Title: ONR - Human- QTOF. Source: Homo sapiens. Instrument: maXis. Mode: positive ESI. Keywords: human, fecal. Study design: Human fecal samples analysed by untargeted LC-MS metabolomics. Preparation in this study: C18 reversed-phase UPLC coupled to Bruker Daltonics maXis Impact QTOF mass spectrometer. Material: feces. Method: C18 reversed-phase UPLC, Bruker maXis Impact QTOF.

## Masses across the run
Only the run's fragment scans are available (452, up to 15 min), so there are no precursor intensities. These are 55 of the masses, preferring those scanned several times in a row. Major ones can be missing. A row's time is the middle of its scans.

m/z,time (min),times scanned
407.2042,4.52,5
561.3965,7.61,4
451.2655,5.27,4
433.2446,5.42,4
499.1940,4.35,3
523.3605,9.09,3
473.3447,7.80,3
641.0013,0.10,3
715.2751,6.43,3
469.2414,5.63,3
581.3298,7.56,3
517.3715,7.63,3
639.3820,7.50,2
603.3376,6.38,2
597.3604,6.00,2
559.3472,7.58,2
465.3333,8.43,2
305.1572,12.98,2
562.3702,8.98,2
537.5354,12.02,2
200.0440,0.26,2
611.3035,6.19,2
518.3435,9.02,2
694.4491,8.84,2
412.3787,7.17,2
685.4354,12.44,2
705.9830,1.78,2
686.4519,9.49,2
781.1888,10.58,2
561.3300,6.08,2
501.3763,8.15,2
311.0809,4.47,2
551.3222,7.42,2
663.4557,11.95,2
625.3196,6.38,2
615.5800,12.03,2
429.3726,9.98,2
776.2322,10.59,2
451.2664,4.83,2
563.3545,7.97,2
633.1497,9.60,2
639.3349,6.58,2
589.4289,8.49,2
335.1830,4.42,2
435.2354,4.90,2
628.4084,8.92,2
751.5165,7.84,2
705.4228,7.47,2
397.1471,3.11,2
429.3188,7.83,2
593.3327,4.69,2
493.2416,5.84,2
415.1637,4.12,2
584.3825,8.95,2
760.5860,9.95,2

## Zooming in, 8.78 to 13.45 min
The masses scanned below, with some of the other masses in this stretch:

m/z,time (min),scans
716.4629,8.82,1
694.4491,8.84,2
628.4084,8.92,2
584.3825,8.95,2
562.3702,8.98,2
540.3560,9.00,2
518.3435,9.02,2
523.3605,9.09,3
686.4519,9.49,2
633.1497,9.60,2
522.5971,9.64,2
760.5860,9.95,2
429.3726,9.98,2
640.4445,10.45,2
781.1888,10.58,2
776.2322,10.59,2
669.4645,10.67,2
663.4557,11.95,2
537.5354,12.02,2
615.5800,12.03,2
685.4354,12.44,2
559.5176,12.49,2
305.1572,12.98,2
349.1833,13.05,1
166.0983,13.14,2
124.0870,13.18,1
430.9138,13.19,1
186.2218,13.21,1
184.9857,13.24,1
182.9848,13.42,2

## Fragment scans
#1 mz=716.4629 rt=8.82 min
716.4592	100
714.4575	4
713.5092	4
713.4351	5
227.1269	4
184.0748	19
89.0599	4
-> Tentative composition C36H72KNO8P+. Estimated probability 0.56.
Peak assignments:
- m/z 227.1269 C12H19O4+

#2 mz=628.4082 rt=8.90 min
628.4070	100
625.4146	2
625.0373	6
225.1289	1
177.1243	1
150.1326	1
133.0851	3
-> Tentative composition C30H62NO10S+. This scan alone may not settle the call.

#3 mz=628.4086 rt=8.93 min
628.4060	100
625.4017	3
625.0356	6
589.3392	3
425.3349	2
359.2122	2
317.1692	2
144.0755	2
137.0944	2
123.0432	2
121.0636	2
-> Tentative composition C30H62NO10S+. This scan alone may not settle the call.

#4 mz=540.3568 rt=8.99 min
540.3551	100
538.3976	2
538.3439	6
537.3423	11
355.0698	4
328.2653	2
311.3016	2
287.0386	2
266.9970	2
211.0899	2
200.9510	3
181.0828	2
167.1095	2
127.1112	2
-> Tentative composition C26H54NO8S+. This scan alone may not settle the call.

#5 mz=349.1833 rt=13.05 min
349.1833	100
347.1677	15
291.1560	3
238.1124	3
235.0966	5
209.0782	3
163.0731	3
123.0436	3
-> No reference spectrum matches. No confident formula.

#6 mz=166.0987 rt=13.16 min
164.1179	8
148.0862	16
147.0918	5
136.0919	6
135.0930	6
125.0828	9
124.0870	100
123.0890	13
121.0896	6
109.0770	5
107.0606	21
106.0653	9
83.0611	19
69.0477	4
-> Ion C8H12N3O+, likely [M+H]+ of C8H11N3O; structure open. Estimated probability 0.87.
Peak assignments:
- m/z 148.0862 C8H10N3+ loss of H2O
- m/z 124.0870 C6H10N3+ loss of C2H2O
- m/z 109.0770 C6H9N2+ loss of C2H3NO
- m/z 107.0606 C6H7N2+ loss of C2H5NO
- m/z 106.0653 C7H8N+ loss of CH4N2O
- m/z 83.0611 C4H7N2+ loss of C4H5NO

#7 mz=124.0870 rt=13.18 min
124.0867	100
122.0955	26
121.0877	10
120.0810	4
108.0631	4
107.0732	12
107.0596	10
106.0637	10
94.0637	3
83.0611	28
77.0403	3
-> The ion is C6H10N3+.

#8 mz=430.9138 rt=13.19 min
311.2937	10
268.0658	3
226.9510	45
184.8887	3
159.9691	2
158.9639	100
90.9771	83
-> Reads as salt cluster ion. Estimated probability 0.80.

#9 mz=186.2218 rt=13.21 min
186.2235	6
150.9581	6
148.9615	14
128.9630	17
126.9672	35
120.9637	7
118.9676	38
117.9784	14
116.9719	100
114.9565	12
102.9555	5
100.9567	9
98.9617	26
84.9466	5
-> Tentative composition C12H28N+. The call may need more than this one scan. Some main peaks are unassigned, so the spectrum may be mixed.

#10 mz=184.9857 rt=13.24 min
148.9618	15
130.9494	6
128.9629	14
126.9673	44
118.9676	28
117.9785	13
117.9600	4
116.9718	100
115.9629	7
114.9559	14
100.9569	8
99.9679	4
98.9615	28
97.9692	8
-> Reads as inorganic or metal-containing ion. Estimated probability 0.80.

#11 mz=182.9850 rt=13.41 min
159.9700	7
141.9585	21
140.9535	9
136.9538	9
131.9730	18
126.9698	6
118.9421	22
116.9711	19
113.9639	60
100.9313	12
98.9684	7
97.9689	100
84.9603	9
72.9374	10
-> Reads as inorganic or metal-containing ion. Estimated probability 0.80.

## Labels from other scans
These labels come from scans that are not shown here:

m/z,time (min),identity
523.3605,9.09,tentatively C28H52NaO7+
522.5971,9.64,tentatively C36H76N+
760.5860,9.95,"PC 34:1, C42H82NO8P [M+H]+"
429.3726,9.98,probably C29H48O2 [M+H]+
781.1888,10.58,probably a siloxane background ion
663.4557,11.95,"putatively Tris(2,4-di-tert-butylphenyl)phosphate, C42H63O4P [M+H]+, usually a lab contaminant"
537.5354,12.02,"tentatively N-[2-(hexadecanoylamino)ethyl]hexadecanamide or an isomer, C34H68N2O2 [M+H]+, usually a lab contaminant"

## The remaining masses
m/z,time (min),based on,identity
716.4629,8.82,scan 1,"tentatively C36H72KNO8P+, in a PEG-type series, so probably a contaminant"
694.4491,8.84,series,"probably a PEG-type polymer or detergent, one of a series with steps of C2H4O"
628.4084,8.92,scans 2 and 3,"tentatively C30H62NO10S+, in a PEG-type series, so probably a contaminant"
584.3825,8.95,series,"probably a PEG-type polymer or detergent, one of a series with steps of C2H4O"
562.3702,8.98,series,"probably a PEG-type polymer or detergent, one of a series with steps of C2H4O"
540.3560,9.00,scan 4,"tentatively C26H54NO8S+, in a PEG-type series, so probably a contaminant"
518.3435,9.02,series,"probably a PEG-type polymer or detergent, one of a series with steps of C2H4O"
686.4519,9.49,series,"probably a PEG-type polymer or detergent, one of a series with steps of C2H4O"
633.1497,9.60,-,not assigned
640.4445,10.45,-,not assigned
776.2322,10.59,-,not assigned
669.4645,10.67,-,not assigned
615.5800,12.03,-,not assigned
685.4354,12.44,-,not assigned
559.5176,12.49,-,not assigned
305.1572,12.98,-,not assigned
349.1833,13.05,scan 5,not assigned
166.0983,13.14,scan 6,probably C8H11N3O [M+H]+
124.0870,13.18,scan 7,probably C6H10N3+
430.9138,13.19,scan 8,probably a salt cluster ion
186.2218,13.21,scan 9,tentatively C12H28N+ (the spectrum may be mixed)
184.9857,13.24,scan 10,probably an inorganic or metal-containing ion
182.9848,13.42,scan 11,probably an inorganic or metal-containing ion